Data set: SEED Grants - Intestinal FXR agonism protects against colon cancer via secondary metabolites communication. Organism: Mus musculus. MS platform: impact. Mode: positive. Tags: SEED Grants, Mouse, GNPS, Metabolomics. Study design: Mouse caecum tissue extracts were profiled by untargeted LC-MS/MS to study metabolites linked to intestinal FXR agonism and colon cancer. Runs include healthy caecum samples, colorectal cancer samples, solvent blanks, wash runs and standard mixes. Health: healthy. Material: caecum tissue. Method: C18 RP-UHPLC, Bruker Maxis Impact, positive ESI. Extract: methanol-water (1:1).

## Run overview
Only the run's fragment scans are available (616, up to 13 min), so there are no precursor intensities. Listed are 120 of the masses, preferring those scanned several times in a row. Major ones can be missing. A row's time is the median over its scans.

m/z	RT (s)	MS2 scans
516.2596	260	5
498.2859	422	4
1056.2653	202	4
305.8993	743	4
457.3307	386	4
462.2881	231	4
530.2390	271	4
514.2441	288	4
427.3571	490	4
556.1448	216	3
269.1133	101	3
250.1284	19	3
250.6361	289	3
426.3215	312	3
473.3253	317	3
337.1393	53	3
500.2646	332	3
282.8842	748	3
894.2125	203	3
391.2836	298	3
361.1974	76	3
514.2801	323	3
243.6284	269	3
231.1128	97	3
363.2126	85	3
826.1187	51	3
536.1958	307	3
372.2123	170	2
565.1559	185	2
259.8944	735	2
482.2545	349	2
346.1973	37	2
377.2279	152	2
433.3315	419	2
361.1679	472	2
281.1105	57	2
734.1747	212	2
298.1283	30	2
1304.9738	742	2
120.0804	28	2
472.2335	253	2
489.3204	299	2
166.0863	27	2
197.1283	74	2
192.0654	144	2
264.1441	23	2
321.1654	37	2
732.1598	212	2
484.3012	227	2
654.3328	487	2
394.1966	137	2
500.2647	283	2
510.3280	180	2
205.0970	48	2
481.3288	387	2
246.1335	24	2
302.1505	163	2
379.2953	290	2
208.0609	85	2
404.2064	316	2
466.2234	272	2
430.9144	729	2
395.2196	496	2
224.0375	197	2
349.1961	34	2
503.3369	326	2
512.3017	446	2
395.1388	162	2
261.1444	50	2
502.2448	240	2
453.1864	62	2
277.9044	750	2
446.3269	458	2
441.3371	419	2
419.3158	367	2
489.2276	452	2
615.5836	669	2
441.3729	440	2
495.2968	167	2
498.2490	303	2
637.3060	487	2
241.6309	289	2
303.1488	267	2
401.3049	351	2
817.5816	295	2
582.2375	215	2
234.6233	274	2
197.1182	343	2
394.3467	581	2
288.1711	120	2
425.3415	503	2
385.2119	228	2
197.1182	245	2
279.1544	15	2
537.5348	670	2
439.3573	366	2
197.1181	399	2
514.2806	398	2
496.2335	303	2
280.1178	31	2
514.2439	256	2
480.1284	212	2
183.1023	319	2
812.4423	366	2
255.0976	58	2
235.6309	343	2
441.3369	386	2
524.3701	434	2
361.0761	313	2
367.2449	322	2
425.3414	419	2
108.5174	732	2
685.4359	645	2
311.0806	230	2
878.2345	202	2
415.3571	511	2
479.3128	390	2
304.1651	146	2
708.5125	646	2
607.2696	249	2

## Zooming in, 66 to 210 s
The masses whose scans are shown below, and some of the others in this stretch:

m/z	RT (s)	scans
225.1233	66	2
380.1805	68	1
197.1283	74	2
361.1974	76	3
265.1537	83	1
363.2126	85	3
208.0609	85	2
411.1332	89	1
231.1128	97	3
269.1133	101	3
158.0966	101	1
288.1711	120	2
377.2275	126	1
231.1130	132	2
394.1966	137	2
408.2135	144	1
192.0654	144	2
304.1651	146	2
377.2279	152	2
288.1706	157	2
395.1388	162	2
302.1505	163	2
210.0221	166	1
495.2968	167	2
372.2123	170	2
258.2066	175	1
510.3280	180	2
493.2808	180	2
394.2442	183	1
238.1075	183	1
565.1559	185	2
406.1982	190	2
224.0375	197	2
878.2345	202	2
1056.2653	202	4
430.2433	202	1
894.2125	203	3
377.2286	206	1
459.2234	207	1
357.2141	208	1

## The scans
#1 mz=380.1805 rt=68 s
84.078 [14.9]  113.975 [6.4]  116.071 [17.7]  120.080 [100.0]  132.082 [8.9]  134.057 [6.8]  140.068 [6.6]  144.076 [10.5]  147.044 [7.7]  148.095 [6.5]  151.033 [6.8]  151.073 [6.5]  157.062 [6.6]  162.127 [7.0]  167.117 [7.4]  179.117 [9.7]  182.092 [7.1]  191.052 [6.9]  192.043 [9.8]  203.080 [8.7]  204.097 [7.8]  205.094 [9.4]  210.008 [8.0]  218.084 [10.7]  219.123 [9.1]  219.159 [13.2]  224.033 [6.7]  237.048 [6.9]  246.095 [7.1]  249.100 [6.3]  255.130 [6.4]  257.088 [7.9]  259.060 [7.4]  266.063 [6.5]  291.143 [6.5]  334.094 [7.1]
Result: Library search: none. Formula: undetermined. By mass alone: 144.076 C5H10N3O2+, 120.080 C8H10N+, 116.071 C5H10NO2+.

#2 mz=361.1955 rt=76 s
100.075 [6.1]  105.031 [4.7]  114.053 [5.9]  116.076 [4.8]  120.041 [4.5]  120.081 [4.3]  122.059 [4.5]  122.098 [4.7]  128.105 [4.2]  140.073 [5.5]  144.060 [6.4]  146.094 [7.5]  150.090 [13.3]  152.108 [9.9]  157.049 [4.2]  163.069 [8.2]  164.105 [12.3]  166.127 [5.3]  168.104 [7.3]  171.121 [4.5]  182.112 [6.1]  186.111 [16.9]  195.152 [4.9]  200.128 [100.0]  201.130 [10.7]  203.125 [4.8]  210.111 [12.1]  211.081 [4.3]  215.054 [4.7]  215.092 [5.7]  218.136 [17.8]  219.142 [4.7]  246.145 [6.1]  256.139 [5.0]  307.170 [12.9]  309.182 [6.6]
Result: Best ion formula, uncertain: C16H29N2O7+. This scan alone may not settle the call. (p = 0.72).
Peaks: 256.139 C9H22NO7+ | 211.081 C7H15O7+ | 200.128 C10H18NO3+ | 157.049 C7H9O4+ | 122.059 C7H8NO+ | 120.081 C8H10N+ | 100.075 C5H10NO+

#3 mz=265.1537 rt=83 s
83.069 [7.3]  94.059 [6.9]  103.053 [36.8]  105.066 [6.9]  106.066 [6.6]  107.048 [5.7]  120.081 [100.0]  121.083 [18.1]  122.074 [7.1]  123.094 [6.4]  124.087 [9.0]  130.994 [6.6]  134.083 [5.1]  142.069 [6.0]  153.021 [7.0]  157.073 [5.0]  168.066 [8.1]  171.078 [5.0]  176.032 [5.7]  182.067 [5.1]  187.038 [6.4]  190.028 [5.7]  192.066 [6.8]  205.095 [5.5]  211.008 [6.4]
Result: C14H21N2O3+; most likely C14H20N2O3 as [M+H]+. No structure assigned. (p = 0.91). Class: Carboxylic acids and derivatives.
Ranked candidates for C14H20N2O3 [M+H]+: 14% Phenylalanylvaline, CC(C)C(NC(=O)C(N)Cc1ccccc1)C(=O)O | 86% none of these
Peaks: 192.066 C10H10NO3+ | 168.066 C8H10NO3+ | 120.081 C8H10N+ | 107.048 C7H7O+ | 105.066 C3H9N2O2+ | 103.053 C8H7+

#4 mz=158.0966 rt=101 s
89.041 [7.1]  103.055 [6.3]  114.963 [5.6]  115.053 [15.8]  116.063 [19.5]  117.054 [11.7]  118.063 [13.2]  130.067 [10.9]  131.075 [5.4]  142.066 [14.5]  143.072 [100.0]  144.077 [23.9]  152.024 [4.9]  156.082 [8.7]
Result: The ion is C11H12N+. May be an in-source fragment. (p = 0.97).
Peaks: 143.072 C10H9N+• | 115.053 C9H7+

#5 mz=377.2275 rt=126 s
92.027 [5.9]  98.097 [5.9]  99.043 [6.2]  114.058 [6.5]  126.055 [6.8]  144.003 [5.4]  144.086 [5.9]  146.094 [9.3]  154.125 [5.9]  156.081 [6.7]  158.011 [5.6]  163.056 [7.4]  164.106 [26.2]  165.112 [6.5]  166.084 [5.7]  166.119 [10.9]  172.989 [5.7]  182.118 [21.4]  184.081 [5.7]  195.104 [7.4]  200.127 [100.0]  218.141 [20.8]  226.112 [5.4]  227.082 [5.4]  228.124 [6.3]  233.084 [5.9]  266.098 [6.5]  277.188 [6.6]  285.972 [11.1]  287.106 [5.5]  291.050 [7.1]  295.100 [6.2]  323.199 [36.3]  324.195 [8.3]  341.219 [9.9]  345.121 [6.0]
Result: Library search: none. Formula: undetermined. By mass alone: 156.081 C11H10N+, 126.055 C6H8NO2+, 98.097 C6H12N+.

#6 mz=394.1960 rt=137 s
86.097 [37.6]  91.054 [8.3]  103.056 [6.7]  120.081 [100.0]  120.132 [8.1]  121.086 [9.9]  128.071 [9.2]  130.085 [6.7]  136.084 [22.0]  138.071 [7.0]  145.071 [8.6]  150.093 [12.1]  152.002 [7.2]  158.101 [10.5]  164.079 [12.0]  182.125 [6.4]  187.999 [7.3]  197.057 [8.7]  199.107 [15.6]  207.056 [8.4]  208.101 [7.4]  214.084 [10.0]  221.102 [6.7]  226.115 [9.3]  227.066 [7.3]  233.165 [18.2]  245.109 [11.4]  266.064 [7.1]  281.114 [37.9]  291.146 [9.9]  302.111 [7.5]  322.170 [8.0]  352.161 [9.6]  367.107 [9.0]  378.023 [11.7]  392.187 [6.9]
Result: Best ion formula, uncertain: C19H28N3O6+. (p = 0.52).
Ranked candidates for C19H27N3O6 [M+H]+: 16% Leu-Phe-Asp, CC(C)CC(N)C(=O)NC(Cc1ccccc1)C(=O)NC(CC(=O)O)C(=O)O | 7% Asp-Leu-Phe, CC(C)CC(NC(=O)C(N)CC(=O)O)C(=O)NC(Cc1ccccc1)C(=O)O | 6% Leu-Asp-Phe, CC(C)CC(N)C(=O)NC(CC(=O)O)C(=O)NC(Cc1ccccc1)C(=O)O | 71% none of these
Peaks: 281.114 C13H17N2O5+ | 233.165 C14H21N2O+ | 227.066 C9H11N2O5+ | 221.102 C9H17O6+ | 199.107 C9H15N2O3+ | 128.071 C6H10NO2+ | 120.081 C8H10N+ | 91.054 C7H7+ | 86.097 C5H12N+

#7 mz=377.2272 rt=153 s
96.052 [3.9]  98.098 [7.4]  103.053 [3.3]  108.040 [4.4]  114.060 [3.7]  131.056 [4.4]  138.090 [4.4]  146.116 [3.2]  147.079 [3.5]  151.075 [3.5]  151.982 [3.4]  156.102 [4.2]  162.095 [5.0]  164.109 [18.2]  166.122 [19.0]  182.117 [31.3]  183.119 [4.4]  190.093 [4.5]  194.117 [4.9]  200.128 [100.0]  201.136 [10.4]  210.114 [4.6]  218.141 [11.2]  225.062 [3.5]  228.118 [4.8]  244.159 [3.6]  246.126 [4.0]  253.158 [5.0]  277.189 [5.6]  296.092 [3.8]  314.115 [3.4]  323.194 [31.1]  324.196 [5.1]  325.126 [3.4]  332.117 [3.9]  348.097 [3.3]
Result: C17H33N2O7+; most likely C17H32N2O7 as [M+H]+. No structure assigned. (p = 0.78).
Peaks: 277.189 C16H25N2O2+ | 200.128 C10H18NO3+ | 194.117 C11H16NO2+ | 182.117 C10H16NO2+ | 166.122 C10H16NO+ | 156.102 C8H14NO2+

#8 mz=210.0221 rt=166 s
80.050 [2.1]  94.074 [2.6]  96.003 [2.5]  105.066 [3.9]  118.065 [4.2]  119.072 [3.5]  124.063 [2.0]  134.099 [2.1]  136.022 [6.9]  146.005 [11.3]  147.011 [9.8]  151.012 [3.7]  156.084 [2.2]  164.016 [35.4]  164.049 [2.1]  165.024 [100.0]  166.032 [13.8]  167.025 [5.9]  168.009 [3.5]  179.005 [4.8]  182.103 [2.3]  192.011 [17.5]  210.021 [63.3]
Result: C9H8NO3S+; most likely C9H7NO3S as [M+H]+. No structure assigned. (p = 0.95).
Peaks: 210.021 C9H8NO3S+ precursor | 192.011 C9H6NO2S+ | 166.032 C8H8NOS+ | 165.024 C8H7NOS+• | 164.016 C8H6NOS+ | 136.022 C7H6NS+ | 118.065 C8H8N+

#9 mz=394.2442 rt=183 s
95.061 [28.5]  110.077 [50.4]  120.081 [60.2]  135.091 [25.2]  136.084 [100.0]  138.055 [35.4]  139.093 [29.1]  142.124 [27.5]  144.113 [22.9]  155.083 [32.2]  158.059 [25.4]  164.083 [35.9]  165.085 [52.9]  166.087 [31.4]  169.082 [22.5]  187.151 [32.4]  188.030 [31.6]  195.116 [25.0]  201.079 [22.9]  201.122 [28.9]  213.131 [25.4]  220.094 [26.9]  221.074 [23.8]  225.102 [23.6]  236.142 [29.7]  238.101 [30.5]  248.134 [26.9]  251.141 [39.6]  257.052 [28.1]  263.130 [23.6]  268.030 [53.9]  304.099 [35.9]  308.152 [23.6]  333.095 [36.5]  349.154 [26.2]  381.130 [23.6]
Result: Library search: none. Formula: undetermined. By mass alone: 166.087 C9H12NO2+, 144.113 C6H14N3O+, 138.055 C7H8NO2+, 135.091 C8H11N2+, 120.081 C8H10N+.

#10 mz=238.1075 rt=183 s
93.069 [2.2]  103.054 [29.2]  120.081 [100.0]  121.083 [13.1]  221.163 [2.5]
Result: C12H16NO4+; most likely C12H15NO4 as [M+H]+. No structure assigned. This scan alone may not settle the call. (p = 0.74).
Peaks: 120.081 C8H10N+ | 103.054 C8H7+

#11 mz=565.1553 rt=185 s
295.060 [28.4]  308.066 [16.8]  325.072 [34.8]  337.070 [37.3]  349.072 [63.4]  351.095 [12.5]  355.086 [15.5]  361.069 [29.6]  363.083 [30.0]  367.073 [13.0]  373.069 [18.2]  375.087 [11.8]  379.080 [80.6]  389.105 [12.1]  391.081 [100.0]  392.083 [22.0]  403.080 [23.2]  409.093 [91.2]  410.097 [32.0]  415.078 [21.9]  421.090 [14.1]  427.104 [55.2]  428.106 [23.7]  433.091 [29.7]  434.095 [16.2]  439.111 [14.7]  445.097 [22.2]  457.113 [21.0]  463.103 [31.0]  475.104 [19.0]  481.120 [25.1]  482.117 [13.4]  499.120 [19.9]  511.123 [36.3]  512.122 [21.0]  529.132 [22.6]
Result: The ion is C26H29O14+.

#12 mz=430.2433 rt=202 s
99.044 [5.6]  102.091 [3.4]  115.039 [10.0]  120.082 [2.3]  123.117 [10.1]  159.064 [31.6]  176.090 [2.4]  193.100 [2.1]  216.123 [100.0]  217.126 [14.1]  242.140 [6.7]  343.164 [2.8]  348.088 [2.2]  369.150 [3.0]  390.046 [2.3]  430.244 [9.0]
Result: Likely COC(=O)CCC(=O)OCCN1C(C)(C)CC(OC(=O)CCC(=O)OC)CC1(C)C (C21H35NO8, [M+H]+). (p = 0.77). Class: Carboxylic acids and derivatives.
Ranked candidates for C21H35NO8 [M+H]+: 77% COC(=O)CCC(=O)OCCN1C(C)(C)CC(OC(=O)CCC(=O)OC)CC1(C)C | 23% none of these
Peaks: 430.244 C21H36NO8+ precursor | 242.140 C12H20NO4+ | 216.123 C10H18NO4+ | 159.064 C7H11O4+ (piece *CCOC(=O)CCC(=O)OC) | 123.117 C9H15+ | 115.039 C5H7O3+ (piece *C(=O)CCC(=O)OC) | 99.044 C5H7O2+

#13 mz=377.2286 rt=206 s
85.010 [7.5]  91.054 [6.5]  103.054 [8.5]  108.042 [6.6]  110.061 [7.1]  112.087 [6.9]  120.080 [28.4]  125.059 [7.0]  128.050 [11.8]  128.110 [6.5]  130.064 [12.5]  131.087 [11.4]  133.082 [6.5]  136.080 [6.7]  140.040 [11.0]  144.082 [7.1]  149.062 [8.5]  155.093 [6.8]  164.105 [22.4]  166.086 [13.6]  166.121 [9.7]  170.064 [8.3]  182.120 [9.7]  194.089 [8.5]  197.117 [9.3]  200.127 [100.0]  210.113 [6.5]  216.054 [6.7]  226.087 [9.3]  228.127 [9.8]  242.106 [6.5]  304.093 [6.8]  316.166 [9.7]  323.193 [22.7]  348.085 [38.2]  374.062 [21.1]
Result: C17H33N2O7+; most likely C17H32N2O7 as [M+H]+. No structure assigned. This scan alone may not settle the call. (p = 0.75).
Peaks: 200.127 C10H18NO3+ | 197.117 C11H17O3+ | 166.086 C9H12NO2+ | 144.082 C10H10N+ | 130.064 C9H8N+ | 128.050 C9H6N+ | 125.059 C7H9O2+ | 120.080 C8H10N+ | 103.054 C8H7+ | 91.054 C7H7+

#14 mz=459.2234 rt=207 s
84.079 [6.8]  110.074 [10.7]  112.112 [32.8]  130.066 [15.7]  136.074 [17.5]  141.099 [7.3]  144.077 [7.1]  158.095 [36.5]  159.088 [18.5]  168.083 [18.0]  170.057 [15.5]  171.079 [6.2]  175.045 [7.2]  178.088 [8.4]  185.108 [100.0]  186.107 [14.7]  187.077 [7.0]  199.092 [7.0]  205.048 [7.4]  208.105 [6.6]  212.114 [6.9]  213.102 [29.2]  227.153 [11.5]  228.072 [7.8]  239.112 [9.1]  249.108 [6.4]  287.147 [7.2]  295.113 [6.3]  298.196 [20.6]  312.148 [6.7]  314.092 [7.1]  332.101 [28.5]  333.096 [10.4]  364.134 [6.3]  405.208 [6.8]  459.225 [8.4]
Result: Best ion formula, uncertain: C23H31N4O6+. (p = 0.56).
Peaks: 459.225 C23H31N4O6+ precursor | 333.096 C15H15N3O6+• | 332.101 C16H16N2O6+• | 312.148 C21H18N3+ | 249.108 C9H17N2O6+ | 213.102 C13H13N2O+ | 199.092 C5H15N2O6+ | 185.108 C12H13N2+ | 175.045 C4H7N4O4+ | 170.057 C8H10O4+• | 159.088 C5H11N4O2+ | 144.077 C5H10N3O2+ | 136.074 C6H8N4+• | 112.112 C7H14N+

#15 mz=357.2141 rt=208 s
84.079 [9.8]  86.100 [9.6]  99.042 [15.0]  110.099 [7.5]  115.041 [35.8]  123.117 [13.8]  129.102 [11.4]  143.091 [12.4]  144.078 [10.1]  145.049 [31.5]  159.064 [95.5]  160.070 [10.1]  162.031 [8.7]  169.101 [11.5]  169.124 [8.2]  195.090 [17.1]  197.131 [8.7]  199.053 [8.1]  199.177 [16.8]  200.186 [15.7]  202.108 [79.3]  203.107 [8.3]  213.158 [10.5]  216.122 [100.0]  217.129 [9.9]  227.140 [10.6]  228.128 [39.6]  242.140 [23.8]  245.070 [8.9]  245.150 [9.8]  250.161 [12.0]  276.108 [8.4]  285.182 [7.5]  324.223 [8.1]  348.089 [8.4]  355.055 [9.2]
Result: Probably not a sample metabolite as such: magnesium adduct ion, MgC17H34N2O2Cl+. (p = 0.51)

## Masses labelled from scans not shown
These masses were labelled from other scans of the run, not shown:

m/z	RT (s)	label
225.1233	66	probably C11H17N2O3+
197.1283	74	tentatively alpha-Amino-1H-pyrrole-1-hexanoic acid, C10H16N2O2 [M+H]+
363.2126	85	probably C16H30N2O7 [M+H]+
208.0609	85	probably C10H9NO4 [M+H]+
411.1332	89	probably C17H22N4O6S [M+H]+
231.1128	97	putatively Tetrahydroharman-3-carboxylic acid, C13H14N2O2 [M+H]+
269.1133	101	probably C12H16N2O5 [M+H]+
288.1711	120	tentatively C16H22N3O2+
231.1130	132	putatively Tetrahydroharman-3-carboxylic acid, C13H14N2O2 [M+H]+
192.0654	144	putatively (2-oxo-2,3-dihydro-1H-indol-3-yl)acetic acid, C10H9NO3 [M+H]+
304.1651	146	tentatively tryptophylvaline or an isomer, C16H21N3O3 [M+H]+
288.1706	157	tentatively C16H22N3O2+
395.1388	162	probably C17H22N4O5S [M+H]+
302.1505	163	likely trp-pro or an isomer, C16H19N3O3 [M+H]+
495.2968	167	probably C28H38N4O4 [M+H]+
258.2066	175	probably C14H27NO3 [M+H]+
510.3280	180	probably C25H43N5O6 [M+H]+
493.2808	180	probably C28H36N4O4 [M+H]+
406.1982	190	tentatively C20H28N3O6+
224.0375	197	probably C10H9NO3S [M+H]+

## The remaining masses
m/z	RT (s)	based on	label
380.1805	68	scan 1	unknown
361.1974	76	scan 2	tentatively C16H29N2O7+
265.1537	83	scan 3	probably C14H20N2O3 [M+H]+
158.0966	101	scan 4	probably C11H12N+
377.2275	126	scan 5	unknown
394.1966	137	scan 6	tentatively C19H28N3O6+
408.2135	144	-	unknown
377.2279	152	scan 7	probably C17H32N2O7 [M+H]+
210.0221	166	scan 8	probably C9H7NO3S [M+H]+
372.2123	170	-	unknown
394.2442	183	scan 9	unknown
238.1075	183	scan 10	probably C12H15NO4 [M+H]+
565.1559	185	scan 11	probably C26H29O14+
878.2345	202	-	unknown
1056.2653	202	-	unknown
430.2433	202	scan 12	likely COC(=O)CCC(=O)OCCN1C(C)(C)CC(OC(=O)CCC(=O)OC)CC1(C)C, C21H35NO8 [M+H]+, usually a lab contaminant
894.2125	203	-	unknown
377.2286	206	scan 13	probably C17H32N2O7 [M+H]+
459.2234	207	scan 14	tentatively C23H31N4O6+
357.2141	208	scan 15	probably a magnesium adduct ion